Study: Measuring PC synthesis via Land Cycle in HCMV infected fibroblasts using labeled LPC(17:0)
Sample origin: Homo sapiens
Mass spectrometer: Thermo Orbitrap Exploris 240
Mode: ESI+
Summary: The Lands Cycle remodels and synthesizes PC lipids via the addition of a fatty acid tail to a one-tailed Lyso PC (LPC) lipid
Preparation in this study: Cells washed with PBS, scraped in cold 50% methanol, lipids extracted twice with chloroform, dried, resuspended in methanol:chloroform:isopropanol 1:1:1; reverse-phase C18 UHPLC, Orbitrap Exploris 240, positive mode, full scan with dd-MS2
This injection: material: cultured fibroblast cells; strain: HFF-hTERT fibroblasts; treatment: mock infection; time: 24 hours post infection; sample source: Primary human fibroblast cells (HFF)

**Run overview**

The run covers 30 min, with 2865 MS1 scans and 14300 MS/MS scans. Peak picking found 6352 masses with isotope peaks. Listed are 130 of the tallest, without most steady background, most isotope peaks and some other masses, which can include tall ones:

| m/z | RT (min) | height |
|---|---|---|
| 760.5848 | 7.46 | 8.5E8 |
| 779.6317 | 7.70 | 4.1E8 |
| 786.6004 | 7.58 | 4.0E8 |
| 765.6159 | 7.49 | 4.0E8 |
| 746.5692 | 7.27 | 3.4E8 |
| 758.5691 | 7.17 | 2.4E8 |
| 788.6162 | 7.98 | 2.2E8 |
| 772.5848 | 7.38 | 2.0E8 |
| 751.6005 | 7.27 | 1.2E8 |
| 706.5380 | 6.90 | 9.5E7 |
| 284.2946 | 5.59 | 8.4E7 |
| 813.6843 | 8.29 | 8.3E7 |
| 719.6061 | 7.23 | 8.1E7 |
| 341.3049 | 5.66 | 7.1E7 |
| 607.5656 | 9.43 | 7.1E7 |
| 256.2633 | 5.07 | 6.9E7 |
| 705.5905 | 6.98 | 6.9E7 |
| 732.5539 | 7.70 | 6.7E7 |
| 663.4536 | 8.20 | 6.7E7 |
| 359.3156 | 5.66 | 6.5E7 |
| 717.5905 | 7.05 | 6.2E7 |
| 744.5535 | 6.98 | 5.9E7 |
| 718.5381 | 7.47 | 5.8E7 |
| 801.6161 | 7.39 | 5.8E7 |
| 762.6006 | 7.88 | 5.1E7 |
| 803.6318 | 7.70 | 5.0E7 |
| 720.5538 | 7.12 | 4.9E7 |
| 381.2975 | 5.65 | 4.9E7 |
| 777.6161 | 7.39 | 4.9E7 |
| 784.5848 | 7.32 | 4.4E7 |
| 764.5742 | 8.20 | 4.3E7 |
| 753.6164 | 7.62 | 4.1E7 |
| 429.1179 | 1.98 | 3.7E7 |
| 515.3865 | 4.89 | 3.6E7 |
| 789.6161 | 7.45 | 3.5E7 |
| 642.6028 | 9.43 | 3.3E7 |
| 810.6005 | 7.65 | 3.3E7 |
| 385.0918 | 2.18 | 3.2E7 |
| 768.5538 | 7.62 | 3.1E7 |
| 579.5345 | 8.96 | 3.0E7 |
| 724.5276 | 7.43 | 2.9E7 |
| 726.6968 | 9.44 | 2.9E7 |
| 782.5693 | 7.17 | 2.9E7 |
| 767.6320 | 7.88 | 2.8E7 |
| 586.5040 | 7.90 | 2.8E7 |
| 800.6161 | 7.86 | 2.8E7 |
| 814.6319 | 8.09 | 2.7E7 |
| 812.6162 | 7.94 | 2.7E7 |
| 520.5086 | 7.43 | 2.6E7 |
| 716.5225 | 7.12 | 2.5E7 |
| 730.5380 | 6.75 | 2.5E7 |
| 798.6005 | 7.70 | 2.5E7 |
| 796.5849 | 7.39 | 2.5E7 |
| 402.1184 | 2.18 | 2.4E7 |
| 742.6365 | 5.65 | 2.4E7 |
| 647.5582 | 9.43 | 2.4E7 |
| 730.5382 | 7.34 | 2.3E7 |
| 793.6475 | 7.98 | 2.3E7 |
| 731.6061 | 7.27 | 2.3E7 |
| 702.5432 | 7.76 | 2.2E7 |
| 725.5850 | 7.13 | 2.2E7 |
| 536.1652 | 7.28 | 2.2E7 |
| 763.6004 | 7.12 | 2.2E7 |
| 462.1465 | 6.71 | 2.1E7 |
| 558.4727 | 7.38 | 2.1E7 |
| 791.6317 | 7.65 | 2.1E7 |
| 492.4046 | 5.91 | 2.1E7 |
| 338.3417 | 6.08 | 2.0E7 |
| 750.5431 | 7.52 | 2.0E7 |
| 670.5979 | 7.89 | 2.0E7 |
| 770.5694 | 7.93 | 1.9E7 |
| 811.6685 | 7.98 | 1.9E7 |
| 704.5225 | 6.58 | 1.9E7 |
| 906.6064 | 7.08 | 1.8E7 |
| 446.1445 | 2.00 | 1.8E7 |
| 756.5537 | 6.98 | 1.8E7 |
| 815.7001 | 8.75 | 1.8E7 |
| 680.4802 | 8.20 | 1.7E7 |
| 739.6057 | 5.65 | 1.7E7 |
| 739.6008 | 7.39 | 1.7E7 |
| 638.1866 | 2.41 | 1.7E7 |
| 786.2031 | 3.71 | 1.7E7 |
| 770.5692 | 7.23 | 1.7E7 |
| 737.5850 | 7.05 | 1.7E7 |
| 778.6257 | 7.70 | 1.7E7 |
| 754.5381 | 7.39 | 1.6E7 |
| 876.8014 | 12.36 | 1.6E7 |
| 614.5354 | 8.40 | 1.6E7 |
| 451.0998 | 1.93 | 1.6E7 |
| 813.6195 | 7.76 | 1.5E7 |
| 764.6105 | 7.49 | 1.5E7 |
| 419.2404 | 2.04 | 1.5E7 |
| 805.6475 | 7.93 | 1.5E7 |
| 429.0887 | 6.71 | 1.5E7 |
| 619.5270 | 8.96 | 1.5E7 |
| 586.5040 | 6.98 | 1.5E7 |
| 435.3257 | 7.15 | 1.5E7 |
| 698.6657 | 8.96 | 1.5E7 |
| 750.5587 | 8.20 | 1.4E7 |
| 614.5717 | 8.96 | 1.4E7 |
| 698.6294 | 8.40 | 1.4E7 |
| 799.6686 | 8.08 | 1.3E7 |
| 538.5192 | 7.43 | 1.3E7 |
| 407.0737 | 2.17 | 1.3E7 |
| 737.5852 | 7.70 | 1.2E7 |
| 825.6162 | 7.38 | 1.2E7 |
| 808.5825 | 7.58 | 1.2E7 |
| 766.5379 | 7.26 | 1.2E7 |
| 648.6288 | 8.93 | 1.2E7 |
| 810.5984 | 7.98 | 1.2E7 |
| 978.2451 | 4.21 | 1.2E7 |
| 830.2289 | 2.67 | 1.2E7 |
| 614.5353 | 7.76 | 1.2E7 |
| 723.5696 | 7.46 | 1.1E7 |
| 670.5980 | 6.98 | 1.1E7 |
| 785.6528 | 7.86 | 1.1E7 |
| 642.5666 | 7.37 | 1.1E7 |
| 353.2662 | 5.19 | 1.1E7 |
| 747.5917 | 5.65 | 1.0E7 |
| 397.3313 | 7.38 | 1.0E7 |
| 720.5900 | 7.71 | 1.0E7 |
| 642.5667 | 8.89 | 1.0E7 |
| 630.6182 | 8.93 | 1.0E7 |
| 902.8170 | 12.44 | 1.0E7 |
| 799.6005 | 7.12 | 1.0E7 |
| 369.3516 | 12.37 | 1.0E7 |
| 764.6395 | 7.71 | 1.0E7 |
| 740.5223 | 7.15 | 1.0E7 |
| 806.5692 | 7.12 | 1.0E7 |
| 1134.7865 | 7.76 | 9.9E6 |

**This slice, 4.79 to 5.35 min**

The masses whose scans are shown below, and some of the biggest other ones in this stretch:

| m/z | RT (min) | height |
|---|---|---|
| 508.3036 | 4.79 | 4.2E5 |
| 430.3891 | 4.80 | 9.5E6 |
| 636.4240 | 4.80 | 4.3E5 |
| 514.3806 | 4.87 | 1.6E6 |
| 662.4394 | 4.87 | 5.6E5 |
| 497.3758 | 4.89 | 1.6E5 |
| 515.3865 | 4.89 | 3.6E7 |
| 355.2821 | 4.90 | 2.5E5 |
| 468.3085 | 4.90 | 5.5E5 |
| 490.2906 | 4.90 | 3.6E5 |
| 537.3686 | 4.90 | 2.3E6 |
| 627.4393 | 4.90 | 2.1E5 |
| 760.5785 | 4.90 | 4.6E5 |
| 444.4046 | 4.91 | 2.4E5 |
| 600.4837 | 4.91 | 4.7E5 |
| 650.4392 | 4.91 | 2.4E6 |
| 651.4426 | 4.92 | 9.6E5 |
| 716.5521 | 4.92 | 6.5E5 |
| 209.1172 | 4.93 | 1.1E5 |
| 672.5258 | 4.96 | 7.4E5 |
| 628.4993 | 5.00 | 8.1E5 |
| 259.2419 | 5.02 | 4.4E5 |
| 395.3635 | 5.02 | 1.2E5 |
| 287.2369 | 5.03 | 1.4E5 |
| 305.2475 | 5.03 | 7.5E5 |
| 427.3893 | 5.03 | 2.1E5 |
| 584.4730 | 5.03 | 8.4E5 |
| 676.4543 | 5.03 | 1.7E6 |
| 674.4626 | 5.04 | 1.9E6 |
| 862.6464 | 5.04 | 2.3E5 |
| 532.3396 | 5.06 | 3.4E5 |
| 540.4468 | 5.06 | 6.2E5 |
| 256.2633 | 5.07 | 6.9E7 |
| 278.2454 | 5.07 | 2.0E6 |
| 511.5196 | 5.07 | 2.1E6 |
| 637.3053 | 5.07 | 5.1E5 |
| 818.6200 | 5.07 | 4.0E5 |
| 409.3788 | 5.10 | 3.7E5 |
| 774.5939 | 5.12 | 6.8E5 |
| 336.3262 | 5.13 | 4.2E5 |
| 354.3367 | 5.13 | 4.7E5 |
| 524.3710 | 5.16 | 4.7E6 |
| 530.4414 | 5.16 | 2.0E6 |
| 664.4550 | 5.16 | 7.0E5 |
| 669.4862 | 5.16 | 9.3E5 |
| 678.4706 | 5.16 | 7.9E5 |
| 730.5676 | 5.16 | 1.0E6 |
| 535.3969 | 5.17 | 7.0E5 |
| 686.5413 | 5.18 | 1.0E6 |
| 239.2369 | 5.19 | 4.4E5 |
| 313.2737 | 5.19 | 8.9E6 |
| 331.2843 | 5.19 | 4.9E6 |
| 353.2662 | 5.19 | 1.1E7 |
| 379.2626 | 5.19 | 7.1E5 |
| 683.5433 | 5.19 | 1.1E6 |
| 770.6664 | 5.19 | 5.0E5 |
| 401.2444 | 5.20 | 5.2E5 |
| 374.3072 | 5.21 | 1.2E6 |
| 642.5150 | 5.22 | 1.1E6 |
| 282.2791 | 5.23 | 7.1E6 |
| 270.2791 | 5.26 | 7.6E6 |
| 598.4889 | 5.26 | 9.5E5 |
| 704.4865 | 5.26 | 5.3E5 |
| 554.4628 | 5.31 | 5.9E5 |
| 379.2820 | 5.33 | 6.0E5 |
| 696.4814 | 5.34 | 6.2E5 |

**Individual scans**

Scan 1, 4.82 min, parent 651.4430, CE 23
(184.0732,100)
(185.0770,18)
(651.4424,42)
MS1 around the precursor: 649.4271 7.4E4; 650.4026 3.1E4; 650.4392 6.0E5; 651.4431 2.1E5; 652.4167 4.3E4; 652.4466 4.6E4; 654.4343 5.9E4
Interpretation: Composition C33H65NO9P+; not identified further. Likely class: Glycerophospholipids. What was isolated is the M+1 isotope of that ion.

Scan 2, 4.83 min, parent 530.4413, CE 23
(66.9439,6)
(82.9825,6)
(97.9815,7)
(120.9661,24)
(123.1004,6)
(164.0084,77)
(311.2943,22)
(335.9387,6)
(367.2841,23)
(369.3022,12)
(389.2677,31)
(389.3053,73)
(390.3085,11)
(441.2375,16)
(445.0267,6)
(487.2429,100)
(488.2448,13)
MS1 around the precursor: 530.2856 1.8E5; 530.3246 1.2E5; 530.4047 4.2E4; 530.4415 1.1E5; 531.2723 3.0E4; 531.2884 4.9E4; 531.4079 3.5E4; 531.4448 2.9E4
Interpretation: Best ion formula, uncertain: C30H60NO6+. This scan alone may not settle the call. Much of the strong signal is not assigned to this ion. The spectrum may be mixed.

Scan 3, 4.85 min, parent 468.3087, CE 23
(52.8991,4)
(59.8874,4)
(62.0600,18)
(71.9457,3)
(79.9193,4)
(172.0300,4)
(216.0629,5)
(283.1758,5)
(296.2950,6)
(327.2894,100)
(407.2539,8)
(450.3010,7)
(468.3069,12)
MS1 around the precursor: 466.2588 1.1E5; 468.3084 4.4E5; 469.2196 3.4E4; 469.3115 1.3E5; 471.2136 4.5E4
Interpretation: lysophosphatidylethanolamine; LPE 17:0; C22H46NO7P; [M+H]+. The spectrum gives chain length, not branching or attachment site.
Assigned peaks: 62.0600: C2H8NO+; 216.0629: C5H15NO6P+; 296.2950: C19H38NO+; 327.2894: C20H39O3+; 468.3069: C22H47NO7P+ precursor

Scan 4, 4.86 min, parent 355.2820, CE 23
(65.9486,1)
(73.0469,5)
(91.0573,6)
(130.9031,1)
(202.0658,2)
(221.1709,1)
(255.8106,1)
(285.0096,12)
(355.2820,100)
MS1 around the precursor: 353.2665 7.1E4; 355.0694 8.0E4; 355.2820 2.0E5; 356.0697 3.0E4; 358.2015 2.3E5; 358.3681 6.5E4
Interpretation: Reads as siloxane background ion.

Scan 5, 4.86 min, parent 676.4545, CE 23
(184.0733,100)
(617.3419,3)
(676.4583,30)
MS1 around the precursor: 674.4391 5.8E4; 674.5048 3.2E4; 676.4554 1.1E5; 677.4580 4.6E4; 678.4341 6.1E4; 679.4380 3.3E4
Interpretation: Best ion formula, uncertain: C35H67NO9P+.
Assigned peaks: 184.0733: C5H15NO4P+; 676.4583: C35H67NO9P+ precursor

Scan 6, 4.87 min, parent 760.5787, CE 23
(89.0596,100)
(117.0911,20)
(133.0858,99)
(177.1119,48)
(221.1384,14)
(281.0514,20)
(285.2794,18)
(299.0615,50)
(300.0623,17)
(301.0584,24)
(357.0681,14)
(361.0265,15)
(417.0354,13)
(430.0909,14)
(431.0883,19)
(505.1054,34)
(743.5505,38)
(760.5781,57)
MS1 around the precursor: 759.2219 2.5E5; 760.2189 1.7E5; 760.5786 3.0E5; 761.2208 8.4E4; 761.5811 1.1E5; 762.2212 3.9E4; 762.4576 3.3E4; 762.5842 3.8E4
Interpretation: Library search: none. No confident formula. Precursor loses NH3 to 743.5505.

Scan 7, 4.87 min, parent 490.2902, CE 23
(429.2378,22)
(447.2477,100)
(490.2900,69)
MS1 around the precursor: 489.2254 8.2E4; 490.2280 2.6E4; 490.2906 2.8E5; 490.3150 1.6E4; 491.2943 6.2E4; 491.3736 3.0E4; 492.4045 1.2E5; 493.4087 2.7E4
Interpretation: Appears at about the same time as scan 3, and the two masses fit one molecule, C22H46NO7P, as [M+H]+ there and [M+Na]+ here. Tentatively the lipid LPE 17:0 (C22H46NO7P, [M+Na]+).
Assigned peaks: 429.2378: C20H39NaO6P+ (loss of C2H7NO); 447.2477: C20H41NaO7P+ (loss of C2H5N); 490.2900: C22H46NNaO7P+ precursor

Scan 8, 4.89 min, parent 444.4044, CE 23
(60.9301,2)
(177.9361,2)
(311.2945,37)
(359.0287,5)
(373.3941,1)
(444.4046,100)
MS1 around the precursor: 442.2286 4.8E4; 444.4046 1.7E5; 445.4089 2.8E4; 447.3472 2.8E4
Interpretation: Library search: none. Formula candidates: C26H54NO4+, score 0.42.

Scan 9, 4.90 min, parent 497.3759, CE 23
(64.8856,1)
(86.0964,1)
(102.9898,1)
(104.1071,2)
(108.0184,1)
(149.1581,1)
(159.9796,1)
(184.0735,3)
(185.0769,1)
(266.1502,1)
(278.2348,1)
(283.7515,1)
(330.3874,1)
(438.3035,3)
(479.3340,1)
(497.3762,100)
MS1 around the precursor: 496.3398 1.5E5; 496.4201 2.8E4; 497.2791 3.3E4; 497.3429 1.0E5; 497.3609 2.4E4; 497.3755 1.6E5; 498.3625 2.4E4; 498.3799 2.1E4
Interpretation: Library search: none. No confident formula. The spectrum may be mixed.

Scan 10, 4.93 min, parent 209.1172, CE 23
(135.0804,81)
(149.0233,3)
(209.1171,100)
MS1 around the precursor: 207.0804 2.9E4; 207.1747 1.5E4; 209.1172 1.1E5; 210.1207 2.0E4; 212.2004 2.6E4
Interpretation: Composition C12H17O3+; not identified further.
Assigned peaks: 135.0804: C9H11O+ (loss of C3H6O2); 209.1171: C12H17O3+ precursor

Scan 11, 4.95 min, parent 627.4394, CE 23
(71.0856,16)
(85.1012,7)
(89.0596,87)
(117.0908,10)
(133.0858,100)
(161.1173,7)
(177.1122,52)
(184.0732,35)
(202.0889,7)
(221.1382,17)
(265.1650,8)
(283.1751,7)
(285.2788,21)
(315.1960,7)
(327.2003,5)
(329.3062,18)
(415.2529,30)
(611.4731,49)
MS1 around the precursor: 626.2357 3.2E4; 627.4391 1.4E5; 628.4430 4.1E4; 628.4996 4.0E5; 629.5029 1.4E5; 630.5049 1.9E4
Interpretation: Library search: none. No confident formula.

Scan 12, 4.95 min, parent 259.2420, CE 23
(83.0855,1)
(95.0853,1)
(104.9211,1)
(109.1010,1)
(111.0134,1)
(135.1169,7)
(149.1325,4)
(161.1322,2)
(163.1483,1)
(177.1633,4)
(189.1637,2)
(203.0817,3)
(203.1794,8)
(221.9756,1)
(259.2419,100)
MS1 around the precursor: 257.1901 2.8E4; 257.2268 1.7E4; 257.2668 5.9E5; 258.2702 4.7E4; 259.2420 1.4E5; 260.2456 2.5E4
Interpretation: Composition C19H31+; not identified further.
Assigned peaks: 83.0855: C6H11+; 95.0853: C7H11+; 109.1010: C8H13+; 135.1169: C10H15+; 149.1325: C11H17+; 161.1322: C12H17+ (loss of C7H14); 163.1483: C12H19+ (loss of C7H12); 177.1633: C13H21+ (loss of C6H10); 189.1637: C14H21+ (loss of C5H10); 203.1794: C15H23+ (loss of C4H8); 259.2419: C19H31+ precursor

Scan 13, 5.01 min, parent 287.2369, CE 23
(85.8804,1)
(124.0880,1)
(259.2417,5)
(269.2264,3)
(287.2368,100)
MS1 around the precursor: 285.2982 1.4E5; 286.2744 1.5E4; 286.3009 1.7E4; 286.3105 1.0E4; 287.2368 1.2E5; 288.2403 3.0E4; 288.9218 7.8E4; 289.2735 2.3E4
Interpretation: Composition C20H31O+; not identified further.
Assigned peaks: 259.2417: C19H31+ (loss of CO); 269.2264: C20H29+ (loss of H2O); 287.2368: C20H31O+ precursor

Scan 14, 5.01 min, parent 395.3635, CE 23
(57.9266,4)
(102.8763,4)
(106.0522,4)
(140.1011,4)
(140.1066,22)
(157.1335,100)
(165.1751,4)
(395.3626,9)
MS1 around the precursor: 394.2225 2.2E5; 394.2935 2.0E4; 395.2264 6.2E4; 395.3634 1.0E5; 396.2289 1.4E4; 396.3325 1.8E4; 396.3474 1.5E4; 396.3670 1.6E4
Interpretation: Best ion formula, uncertain: C24H47N2O2+. This scan alone may not settle the call.
Assigned peaks: 140.1066: C8H14NO+; 157.1335: C8H17N2O+; 395.3626: C24H47N2O2+ precursor

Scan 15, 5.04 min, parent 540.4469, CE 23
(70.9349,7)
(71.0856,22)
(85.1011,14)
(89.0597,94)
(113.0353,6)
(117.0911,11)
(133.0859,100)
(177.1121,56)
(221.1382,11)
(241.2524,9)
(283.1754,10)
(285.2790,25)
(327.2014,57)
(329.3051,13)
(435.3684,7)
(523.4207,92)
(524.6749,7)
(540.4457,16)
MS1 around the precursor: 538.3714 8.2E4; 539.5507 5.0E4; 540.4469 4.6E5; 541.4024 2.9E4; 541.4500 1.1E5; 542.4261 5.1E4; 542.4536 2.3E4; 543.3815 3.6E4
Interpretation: C28H62NO8+; most likely C28H58O8 as [M+NH4]+. No structure assigned. Likely class: Organooxygen compounds.
Ranked candidates for C28H58O8 [M+NH4]+: CCCCCCCCCCCCCCOCCOCCOCCOCCOCCOCCOCCO, p=52%; other, p=48%
Assigned peaks: 71.0856: C5H11+; 85.1011: C6H13+; 117.0911: C6H13O2+; 241.2524: C16H33O+; 283.1754: C12H27O7+; 285.2790: C18H37O2+; 327.2014: C14H31O8+; 435.3684: C24H51O6+; 523.4207: C28H59O8+ (loss of NH3); 540.4457: C28H62NO8+ precursor

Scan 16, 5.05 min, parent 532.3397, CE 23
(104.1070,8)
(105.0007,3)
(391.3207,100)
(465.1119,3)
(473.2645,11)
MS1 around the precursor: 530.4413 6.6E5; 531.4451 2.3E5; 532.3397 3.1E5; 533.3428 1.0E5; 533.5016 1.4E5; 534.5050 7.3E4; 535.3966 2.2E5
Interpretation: lysophosphatidylethanolamine; LPE 22:3; C27H50NO7P; [M+H]+.
Assigned peaks: 391.3207: C25H43O3+

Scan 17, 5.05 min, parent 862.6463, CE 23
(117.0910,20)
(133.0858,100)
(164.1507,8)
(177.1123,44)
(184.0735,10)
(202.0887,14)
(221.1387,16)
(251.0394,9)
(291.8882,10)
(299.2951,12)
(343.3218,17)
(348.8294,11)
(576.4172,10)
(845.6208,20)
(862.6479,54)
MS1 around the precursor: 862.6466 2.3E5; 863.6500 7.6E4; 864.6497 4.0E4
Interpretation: Best ion formula, uncertain: C43H92NO15+.
Ranked candidates for C43H88O15 [M+NH4]+: CCCCCCCCCCCCCCCOCCOCCOCCOCCOCCOCCOCCOCCOCCOCCOCCOCCOCCOCCO, p=21%; other, p=79%
Assigned peaks: 117.0910: C6H13O2+; 133.0858: C6H13O3+; 177.1123: C8H17O4+; 221.1387: C10H21O5+; 251.0394: C8H11O9+; 299.2951: C19H39O2+; 845.6208: C43H89O15+ (loss of NH3); 862.6479: C43H92NO15+ precursor

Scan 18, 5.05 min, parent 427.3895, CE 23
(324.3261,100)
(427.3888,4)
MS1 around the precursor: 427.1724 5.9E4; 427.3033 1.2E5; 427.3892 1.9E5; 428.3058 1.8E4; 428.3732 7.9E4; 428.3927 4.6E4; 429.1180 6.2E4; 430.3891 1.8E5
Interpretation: Composition C25H51N2O3+; not identified further.
Ranked candidates for C25H50N2O3 [M+H]+: carboxymethyl-dimethyl-[3-(octadecanoylamino)propyl]azanium, CCCCCCCCCCCCCCCCCC(=O)NCCC[N+](C)(C)CC(=O)[O-], p=13%; other, p=87%
Assigned peaks: 324.3261: C21H42NO+; 427.3888: C25H51N2O3+ precursor

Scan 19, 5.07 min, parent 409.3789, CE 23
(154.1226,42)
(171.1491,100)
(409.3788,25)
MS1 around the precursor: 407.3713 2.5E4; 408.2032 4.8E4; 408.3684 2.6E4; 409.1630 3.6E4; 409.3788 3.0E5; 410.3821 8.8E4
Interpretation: Best ion formula, uncertain: C25H49N2O2+.
Assigned peaks: 154.1226: C9H16NO+; 171.1491: C9H19N2O+; 409.3788: C25H49N2O2+ precursor

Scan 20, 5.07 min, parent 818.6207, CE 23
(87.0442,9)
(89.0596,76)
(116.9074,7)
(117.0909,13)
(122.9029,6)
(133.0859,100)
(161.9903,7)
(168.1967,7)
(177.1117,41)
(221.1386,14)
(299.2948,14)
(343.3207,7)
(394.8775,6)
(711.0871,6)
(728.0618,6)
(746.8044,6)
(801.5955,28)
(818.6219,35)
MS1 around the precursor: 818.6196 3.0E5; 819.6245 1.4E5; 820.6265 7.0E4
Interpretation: C41H88NO14+; most likely C41H84O14 as [M+NH4]+. No structure assigned.
Ranked candidates for C41H84O14 [M+NH4]+: CCCCCCCCCCCCCCCOCCOCCOCCOCCOCCOCCOCCOCCOCCOCCOCCOCCOCCO, p=50%; other, p=50%
Assigned peaks: 87.0442: C4H7O2+; 89.0596: C4H9O2+; 117.0909: C6H13O2+; 133.0859: C6H13O3+; 177.1117: C8H17O4+; 221.1386: C10H21O5+; 299.2948: C19H39O2+; 343.3207: C21H43O3+; 818.6219: C41H88NO14+ precursor

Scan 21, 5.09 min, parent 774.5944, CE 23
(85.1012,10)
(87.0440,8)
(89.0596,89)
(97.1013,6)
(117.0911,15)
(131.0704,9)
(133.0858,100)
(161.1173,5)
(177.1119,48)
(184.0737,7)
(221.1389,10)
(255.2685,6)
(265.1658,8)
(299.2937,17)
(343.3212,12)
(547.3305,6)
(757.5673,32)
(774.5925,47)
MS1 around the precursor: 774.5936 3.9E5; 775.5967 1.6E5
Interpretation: C39H84NO13+; most likely C39H80O13 as [M+NH4]+. No structure assigned. Likely class: Organooxygen compounds.
Ranked candidates for C39H80O13 [M+NH4]+: CCCCCCCCCCCCCCCOCCOCCOCCOCCOCCOCCOCCOCCOCCOCCOCCOCCO, p=49%; other, p=51%
Assigned peaks: 85.1012: C6H13+; 87.0440: C4H7O2+; 89.0596: C4H9O2+; 97.1013: C7H13+; 117.0911: C6H13O2+; 131.0704: C6H11O3+; 133.0858: C6H13O3+; 161.1173: C8H17O3+; 177.1119: C8H17O4+; 221.1389: C10H21O5+; 255.2685: C17H35O+; 299.2937: C19H39O2+; 343.3212: C21H43O3+; 757.5673: C39H81O13+ (loss of NH3); 774.5925: C39H84NO13+ precursor

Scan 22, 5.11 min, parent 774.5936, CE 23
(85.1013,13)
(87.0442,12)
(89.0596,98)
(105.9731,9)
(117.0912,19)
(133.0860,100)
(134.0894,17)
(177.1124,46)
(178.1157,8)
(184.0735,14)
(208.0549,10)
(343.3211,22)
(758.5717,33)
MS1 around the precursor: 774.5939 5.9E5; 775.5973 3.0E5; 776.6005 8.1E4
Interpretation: C39H84NO13+; most likely C39H80O13 as [M+NH4]+. No structure assigned.
Ranked candidates for C39H80O13 [M+NH4]+: CCCCCCCCCCCCCCCOCCOCCOCCOCCOCCOCCOCCOCCOCCOCCOCCOCCO, p=49%; other, p=51%
Assigned peaks: 85.1013: C6H13+; 87.0442: C4H7O2+; 89.0596: C4H9O2+; 117.0912: C6H13O2+; 133.0860: C6H13O3+; 177.1124: C8H17O4+; 343.3211: C21H43O3+

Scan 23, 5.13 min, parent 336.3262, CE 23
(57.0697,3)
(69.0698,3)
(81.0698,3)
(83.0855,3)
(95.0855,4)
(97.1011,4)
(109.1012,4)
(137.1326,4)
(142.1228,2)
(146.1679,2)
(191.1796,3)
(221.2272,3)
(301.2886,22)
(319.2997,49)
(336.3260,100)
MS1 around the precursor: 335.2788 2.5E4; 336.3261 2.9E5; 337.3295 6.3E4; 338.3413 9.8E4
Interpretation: Composition C22H42NO+; not identified further.
Assigned peaks: 57.0697: C4H9+; 69.0698: C5H9+; 81.0698: C6H9+; 83.0855: C6H11+; 95.0855: C7H11+; 97.1011: C7H13+; 109.1012: C8H13+; 137.1326: C10H17+; 142.1228: C8H16NO+; 191.1796: C14H23+; 221.2272: C16H29+; 301.2886: C22H37+ (loss of H2O + NH3); 319.2997: C22H39O+ (loss of NH3); 336.3260: C22H42NO+ precursor

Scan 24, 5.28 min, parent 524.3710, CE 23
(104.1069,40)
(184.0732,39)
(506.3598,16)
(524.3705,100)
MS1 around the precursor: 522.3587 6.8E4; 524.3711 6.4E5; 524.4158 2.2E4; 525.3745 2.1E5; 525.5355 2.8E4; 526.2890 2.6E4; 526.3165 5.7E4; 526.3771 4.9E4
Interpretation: [M+H]+ of LPC 18:0, C26H54NO7P (rule-based lipid annotation).
Assigned peaks: 104.1069: C5H14NO+; 184.0732: C5H15NO4P+; 506.3598: C26H53NO6P+ (loss of H2O); 524.3705: C26H55NO7P+ precursor

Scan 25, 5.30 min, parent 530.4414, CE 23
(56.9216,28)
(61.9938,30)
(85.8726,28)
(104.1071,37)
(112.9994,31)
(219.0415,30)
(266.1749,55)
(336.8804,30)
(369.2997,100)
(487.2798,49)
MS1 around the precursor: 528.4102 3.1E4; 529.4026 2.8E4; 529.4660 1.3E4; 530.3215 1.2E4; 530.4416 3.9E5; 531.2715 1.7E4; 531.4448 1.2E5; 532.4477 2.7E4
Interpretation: Best ion formula, uncertain: C30H60NO6+.

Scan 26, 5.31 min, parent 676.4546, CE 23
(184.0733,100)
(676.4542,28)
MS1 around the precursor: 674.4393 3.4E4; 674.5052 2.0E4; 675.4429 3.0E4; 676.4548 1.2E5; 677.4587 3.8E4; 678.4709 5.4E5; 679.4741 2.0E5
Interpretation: Best ion formula, uncertain: C35H67NO9P+. Likely class: Glycerophospholipids.
Assigned peaks: 184.0733: C5H15NO4P+; 676.4542: C35H67NO9P+ precursor

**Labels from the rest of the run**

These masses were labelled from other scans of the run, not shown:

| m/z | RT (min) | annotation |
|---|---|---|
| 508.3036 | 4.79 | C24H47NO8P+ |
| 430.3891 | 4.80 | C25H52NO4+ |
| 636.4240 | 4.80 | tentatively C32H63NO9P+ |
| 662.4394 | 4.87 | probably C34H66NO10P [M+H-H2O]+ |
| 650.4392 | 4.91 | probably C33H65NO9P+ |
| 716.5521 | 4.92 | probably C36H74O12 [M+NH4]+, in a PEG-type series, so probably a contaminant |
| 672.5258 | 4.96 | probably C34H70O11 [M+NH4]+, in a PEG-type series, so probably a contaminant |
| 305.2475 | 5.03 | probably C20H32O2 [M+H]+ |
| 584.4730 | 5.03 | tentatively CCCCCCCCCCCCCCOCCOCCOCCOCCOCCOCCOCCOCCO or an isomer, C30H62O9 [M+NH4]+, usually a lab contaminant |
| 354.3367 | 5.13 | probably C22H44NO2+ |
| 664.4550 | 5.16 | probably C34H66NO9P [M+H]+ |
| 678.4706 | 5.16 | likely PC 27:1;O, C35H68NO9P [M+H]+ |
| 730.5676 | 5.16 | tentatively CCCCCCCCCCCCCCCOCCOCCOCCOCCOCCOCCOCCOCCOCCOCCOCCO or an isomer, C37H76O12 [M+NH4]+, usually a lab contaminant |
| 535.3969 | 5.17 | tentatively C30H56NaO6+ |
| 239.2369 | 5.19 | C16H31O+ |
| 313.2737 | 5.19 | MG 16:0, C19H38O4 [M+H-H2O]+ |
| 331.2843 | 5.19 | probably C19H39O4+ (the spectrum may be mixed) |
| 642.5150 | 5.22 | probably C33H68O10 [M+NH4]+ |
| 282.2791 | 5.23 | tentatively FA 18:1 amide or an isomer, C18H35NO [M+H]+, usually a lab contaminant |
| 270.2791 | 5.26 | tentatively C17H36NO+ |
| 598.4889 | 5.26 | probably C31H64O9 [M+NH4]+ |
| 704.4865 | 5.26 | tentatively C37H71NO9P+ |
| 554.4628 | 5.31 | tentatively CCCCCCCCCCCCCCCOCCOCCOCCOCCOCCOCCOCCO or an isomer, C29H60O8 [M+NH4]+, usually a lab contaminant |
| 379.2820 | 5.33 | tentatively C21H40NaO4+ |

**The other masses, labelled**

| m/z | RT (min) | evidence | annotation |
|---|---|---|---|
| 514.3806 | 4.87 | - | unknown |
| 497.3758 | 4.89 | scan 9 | unknown |
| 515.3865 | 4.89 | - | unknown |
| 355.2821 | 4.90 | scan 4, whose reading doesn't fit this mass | unknown |
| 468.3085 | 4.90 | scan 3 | LPE 17:0, C22H46NO7P [M+H]+ |
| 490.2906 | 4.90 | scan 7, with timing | probably [M+Na]+ of the molecule that gives 468.3085 (LPE 17:0) |
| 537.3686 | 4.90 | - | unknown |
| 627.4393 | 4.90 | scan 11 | unknown |
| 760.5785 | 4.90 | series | likely an ethoxylated polymer, one of a series 44.026 Da apart in neutral mass |
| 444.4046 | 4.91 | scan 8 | unknown |
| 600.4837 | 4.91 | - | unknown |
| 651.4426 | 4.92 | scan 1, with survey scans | probably an isotope peak of 650.4392 |
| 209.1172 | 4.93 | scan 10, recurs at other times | C12H17O3+ (perhaps background, or a peak's tail) |
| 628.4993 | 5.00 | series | likely an ethoxylated polymer, one of a series 44.026 Da apart in neutral mass |
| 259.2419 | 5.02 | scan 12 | C19H31+ |
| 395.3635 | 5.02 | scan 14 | tentatively C24H47N2O2+ |
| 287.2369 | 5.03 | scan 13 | C20H31O+ |
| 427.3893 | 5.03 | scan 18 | C25H51N2O3+ |
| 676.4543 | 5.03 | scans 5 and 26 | tentatively C35H67NO9P+ |
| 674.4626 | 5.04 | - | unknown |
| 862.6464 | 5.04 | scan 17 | tentatively C43H92NO15+ |
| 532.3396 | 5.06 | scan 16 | LPE 22:3, C27H50NO7P [M+H]+ |
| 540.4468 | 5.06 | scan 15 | probably C28H58O8 [M+NH4]+, in a PEG-type series, so probably a contaminant |
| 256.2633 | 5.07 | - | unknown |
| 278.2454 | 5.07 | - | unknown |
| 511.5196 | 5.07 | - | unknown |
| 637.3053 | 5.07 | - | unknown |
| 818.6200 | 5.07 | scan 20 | probably C41H84O14 [M+NH4]+ |
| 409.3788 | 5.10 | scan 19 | tentatively C25H49N2O2+ |
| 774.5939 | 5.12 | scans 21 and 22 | probably C39H80O13 [M+NH4]+ |
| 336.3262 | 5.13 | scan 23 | C22H42NO+ |
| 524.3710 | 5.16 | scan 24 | LPC 18:0, C26H54NO7P [M+H]+ |
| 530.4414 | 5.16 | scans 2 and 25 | tentatively C30H60NO6+ (the spectrum may be mixed) |
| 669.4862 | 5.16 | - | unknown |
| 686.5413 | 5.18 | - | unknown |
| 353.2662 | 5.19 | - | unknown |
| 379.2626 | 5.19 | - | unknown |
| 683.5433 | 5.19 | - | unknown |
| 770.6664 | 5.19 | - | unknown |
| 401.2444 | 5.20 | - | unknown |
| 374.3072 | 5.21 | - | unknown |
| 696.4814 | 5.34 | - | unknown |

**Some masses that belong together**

- At 4.90 min, 2 masses probably come from one molecule, LPE 17:0 (C22H46NO7P): 468.3085 [M+H]+ and 490.2906 [M+Na]+.